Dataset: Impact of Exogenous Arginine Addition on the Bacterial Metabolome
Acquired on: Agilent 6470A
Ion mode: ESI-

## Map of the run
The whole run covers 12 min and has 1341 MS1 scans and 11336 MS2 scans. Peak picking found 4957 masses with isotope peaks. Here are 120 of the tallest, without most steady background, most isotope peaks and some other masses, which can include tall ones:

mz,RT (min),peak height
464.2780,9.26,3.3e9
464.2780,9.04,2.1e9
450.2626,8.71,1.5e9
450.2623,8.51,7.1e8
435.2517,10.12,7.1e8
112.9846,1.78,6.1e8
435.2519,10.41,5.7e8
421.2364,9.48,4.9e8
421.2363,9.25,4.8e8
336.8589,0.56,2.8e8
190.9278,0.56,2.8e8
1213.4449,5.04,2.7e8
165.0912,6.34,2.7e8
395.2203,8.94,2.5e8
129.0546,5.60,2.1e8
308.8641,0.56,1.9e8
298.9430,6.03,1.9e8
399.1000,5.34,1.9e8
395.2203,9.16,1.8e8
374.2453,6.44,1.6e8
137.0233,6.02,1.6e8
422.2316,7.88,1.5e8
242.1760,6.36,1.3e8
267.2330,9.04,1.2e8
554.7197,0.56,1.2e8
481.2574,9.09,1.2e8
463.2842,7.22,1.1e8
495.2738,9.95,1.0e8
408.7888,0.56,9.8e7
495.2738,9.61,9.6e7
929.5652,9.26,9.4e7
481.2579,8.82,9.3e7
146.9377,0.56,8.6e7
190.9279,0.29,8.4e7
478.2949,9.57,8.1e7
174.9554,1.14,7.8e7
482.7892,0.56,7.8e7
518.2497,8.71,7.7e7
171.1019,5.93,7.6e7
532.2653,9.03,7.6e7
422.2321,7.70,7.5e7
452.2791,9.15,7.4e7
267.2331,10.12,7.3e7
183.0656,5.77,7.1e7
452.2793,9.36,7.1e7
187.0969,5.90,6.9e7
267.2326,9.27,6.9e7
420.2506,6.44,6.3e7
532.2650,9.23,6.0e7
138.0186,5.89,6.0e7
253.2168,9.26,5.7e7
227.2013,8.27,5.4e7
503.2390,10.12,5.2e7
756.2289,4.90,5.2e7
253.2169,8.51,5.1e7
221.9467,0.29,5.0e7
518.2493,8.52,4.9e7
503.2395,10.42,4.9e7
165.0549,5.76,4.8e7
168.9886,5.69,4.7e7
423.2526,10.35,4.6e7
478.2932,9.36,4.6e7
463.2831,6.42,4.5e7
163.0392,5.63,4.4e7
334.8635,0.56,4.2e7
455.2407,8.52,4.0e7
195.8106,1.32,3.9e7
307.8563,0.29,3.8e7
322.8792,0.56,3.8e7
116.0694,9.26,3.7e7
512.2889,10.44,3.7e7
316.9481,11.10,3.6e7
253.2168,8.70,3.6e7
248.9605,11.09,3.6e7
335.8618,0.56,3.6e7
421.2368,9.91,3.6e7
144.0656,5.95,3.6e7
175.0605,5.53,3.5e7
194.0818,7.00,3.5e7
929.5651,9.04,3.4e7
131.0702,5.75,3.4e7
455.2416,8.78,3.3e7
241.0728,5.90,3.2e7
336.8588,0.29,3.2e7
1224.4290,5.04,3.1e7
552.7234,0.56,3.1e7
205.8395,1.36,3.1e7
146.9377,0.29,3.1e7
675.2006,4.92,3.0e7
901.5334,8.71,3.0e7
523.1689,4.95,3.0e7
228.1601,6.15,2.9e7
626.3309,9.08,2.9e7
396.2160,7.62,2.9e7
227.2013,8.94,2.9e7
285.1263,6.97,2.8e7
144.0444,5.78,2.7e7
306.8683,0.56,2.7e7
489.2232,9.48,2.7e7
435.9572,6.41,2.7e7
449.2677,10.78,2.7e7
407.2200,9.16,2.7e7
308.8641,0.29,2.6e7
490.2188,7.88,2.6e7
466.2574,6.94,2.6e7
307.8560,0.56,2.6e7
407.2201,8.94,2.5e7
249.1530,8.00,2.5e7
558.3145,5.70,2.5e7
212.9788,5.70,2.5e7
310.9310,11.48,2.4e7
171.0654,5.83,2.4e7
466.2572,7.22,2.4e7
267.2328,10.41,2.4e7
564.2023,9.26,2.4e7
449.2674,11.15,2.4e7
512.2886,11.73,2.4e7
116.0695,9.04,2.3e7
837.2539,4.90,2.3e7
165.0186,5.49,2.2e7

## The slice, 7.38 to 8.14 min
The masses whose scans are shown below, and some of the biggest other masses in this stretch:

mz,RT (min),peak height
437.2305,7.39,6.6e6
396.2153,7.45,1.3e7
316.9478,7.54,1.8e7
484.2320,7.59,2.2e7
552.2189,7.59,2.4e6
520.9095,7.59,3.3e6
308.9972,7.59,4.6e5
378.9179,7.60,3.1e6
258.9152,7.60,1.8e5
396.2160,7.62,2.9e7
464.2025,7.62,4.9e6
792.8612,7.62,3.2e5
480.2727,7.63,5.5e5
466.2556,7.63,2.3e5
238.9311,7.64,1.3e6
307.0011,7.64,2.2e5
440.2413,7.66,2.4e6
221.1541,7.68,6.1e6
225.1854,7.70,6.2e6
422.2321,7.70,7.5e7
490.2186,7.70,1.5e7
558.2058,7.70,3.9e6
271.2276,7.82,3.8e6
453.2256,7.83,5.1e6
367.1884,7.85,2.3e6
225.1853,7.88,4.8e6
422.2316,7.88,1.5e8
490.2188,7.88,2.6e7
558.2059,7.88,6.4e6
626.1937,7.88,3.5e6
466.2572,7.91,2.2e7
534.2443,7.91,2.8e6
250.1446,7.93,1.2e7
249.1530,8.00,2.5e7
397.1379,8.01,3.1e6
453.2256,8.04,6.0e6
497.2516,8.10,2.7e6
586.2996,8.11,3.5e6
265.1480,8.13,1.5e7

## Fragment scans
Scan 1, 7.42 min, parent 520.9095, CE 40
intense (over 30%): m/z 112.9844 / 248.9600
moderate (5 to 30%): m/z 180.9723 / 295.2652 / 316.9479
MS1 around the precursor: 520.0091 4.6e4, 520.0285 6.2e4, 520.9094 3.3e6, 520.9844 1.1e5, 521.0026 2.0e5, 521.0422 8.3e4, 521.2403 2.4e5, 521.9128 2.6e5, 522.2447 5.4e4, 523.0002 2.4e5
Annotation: Likely inorganic or metal-containing ion. Confidence 0.80.

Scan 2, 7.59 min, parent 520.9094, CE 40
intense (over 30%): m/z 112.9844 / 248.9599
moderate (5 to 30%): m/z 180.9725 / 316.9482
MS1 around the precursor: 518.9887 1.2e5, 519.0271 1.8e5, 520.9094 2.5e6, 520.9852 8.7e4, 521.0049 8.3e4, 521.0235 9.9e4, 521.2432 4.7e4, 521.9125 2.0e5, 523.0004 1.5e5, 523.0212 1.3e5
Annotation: Likely inorganic or metal-containing ion. Confidence 0.80.

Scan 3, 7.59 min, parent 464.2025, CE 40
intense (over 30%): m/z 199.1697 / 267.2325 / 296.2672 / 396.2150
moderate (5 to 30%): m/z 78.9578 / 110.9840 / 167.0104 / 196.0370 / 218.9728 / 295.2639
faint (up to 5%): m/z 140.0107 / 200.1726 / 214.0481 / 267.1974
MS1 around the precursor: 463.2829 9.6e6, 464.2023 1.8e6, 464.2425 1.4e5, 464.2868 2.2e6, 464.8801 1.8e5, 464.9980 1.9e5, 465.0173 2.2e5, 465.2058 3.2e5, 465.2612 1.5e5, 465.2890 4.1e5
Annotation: Tentatively the lipid LPE 12:0 (C17H36NO7P, [M-H+HCOONa]-). Another ion of the same compound would help confirm this. Confidence 0.53. The spectrum may be mixed.
Peak assignments:
- 78.9578 = O3P-
- 199.1697 = C12H23O2-
- 267.1974 = C16H27O3-
- 267.2325 = C17H31O2-
- 396.2150 = C17H35NO7P- loss of CHNaO2

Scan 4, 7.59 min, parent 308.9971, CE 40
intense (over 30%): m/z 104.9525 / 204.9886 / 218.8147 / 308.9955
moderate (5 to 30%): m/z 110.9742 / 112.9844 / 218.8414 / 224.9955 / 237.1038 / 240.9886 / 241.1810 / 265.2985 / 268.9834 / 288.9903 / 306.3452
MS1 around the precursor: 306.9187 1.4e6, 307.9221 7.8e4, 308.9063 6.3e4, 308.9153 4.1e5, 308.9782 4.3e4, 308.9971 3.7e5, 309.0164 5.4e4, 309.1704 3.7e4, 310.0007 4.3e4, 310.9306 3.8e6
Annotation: Best ion formula, uncertain: C12H3F6O3-. Much of the strong signal is not assigned to this ion. The spectrum may be mixed.

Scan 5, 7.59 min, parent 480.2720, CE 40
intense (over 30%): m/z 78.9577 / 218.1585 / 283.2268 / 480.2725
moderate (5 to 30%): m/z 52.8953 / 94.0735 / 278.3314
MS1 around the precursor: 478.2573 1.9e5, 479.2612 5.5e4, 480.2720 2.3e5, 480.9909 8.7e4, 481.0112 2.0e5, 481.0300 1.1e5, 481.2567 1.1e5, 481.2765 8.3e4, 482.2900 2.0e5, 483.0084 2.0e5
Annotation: Ion formula C22H43NO8P-; adduct and structure open. Confidence 0.97. Class: Glycerophospholipids. A better scan would help confirm this. The spectrum may be mixed.
Peak assignments:
- 78.9577 = O3P-
- 283.2268 = C17H31O3-
- 480.2725 = C22H43NO8P- precursor

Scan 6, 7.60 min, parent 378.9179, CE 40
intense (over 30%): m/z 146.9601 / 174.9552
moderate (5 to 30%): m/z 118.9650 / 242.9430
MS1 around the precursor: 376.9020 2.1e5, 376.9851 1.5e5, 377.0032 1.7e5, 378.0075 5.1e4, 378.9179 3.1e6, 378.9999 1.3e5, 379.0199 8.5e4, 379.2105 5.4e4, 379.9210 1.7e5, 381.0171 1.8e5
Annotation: Likely inorganic or metal-containing ion. Confidence 0.80.

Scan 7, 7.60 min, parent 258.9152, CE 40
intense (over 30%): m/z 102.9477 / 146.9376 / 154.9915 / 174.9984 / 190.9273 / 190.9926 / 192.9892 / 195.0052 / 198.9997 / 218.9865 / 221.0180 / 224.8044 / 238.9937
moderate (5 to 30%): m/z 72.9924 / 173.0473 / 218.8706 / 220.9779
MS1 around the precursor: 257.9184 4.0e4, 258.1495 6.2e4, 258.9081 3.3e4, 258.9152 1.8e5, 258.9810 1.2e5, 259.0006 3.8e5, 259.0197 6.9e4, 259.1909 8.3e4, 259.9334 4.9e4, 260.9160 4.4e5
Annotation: Likely inorganic or metal-containing ion. A better scan would help confirm this. Confidence 0.78. The spectrum may be mixed.

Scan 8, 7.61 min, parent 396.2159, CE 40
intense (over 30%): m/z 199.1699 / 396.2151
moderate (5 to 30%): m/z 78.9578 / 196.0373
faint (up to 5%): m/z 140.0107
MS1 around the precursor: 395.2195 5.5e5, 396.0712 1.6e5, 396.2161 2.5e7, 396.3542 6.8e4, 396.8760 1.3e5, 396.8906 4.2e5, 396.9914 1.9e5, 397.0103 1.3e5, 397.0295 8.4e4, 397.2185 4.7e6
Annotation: Appears at about the same time as scan 3, and the two masses fit one molecule, C17H36NO7P, as [M-H+HCOONa]- there and [M-H]- here. Level 3: LPE 12:0 | C17H36NO7P | [M-H]-. The spectrum gives chain length, not branching or attachment site.
Peak assignments:
- 78.9578 = O3P-
- 199.1699 = C12H23O2-
- 396.2151 = C17H35NO7P- precursor

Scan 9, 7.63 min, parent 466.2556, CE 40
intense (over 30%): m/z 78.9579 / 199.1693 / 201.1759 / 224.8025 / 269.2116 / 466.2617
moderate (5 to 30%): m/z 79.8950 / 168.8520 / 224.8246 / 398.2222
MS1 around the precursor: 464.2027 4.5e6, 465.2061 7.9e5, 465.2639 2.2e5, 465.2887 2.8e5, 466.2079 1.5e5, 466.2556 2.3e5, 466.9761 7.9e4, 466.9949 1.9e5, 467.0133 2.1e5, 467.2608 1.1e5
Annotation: Candidate ion formulas, none certain: C21H41NO8P-, score 0.51. Assuming C21H41NO8P-: fragments: 269.2116 C16H29O3-, 199.1693 C12H23O2-, 78.9579 O3P-. The spectrum may be mixed.

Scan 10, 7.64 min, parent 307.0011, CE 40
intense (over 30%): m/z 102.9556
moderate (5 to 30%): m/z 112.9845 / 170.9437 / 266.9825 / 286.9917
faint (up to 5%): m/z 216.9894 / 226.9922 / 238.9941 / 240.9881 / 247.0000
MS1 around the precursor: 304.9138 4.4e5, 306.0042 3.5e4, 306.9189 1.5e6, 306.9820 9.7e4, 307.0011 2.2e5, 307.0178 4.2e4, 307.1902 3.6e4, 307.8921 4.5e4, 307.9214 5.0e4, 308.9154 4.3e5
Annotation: Likely inorganic or metal-containing ion. Confidence 0.80. The spectrum may be mixed.

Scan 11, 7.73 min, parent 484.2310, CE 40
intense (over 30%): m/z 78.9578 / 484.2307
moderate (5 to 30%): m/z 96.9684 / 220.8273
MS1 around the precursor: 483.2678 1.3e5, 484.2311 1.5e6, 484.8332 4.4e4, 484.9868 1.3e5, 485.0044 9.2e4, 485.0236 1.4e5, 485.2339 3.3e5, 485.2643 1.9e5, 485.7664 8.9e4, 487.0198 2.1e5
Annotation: Candidate ion formulas, none certain: C20H39NO10P-, score 0.68. If right, neutral C20H40NO10P, [M-H]-. Assuming C20H39NO10P-: fragment formulas: 96.9684 H2O4P-, 78.9578 O3P-.

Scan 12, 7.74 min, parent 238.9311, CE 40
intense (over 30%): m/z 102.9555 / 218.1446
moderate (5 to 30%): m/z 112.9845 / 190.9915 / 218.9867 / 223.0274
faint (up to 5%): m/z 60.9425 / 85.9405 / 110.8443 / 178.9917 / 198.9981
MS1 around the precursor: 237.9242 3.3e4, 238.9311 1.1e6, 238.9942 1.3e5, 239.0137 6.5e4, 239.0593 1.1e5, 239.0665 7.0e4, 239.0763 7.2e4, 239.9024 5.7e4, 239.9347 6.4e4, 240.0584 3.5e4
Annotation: Reads as salt cluster ion (C3H3O6ClNa3-). Confidence 0.93.

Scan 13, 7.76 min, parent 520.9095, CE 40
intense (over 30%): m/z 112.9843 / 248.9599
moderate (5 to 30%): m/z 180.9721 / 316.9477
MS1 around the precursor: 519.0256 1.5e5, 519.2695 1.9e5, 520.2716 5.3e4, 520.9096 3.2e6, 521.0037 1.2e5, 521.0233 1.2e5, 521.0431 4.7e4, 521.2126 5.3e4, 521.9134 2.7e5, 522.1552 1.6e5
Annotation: Likely inorganic or metal-containing ion. Confidence 0.80.

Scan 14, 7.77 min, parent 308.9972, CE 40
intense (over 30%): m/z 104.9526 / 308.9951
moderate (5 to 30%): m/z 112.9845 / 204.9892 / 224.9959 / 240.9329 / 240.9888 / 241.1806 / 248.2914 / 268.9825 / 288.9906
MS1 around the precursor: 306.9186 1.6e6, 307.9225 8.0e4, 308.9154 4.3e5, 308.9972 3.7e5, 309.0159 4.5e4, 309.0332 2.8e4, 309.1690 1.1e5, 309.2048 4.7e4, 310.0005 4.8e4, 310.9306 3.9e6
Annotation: Best ion formula, uncertain: C12H3F6O3-. Much of the strong signal is not assigned to this ion. The spectrum may be mixed.

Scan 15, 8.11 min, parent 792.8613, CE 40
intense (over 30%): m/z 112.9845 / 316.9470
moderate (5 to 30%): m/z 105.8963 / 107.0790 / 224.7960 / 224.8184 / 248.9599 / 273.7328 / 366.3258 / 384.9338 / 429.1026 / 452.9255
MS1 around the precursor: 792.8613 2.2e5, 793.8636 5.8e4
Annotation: Reads as salt cluster ion (C12H8O20F6Na9-). Confidence 0.64.

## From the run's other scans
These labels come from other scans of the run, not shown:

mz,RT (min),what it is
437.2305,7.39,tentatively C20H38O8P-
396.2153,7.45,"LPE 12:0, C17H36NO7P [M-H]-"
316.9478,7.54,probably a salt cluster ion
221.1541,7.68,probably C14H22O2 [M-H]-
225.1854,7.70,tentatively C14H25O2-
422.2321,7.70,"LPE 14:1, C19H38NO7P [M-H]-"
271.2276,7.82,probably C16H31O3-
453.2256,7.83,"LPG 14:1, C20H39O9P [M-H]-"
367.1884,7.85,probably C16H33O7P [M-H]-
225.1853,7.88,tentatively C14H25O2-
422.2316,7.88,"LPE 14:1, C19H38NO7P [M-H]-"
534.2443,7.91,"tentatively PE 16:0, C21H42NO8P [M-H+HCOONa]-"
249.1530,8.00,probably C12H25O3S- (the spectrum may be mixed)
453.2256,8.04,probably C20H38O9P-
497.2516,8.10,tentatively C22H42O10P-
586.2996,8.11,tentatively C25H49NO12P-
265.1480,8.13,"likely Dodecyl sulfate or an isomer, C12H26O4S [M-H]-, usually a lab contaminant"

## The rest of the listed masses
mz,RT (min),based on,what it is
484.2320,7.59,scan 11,not assigned
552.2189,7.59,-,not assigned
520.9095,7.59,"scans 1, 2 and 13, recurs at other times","probably an inorganic or metal-containing ion (perhaps background, or a peak's tail)"
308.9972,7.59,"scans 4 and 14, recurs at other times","tentatively C12H3F6O3- (the spectrum may be mixed) (perhaps background, or a peak's tail)"
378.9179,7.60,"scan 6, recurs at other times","probably an inorganic or metal-containing ion (perhaps background, or a peak's tail)"
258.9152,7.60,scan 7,probably an inorganic or metal-containing ion
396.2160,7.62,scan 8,"LPE 12:0, C17H36NO7P [M-H]-"
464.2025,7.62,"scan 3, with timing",probably [M-H+HCOONa]- of the molecule that gives 396.2160 (LPE 12:0)
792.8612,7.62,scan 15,probably a salt cluster ion
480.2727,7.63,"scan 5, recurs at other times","probably C22H43NO8P- (the spectrum may be mixed) (perhaps background, or a peak's tail)"
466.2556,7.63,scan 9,not assigned
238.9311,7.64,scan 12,probably a salt cluster ion
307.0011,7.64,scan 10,probably an inorganic or metal-containing ion
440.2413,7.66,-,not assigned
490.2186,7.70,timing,probably [M-H+HCOONa]- of the molecule that gives 422.2321 (LPE 14:1)
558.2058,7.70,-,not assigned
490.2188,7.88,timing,probably [M-H+HCOONa]- of the molecule that gives 422.2316 (LPE 14:1)
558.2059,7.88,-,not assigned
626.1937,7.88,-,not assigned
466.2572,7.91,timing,probably [M-H]- of the molecule that gives 534.2443 (tentatively PE 16:0)
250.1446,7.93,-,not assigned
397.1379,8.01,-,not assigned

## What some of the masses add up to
- At 7.62 min, 2 masses probably come from one molecule, LPE 12:0 (C17H36NO7P): 396.2160 [M-H]- and 464.2025 [M-H+HCOONa]-.
- At 7.70 min, 2 masses probably come from one molecule, LPE 14:1 (C19H38NO7P): 422.2321 [M-H]- and 490.2186 [M-H+HCOONa]-.
- At 7.88 min, 2 masses probably come from one molecule, LPE 14:1 (C19H38NO7P): 422.2316 [M-H]- and 490.2188 [M-H+HCOONa]-.
- At 7.91 min, 2 masses probably come from one molecule, tentatively PE 16:0 (C21H42NO8P): 534.2443 [M-H+HCOONa]- and 466.2572 [M-H]-.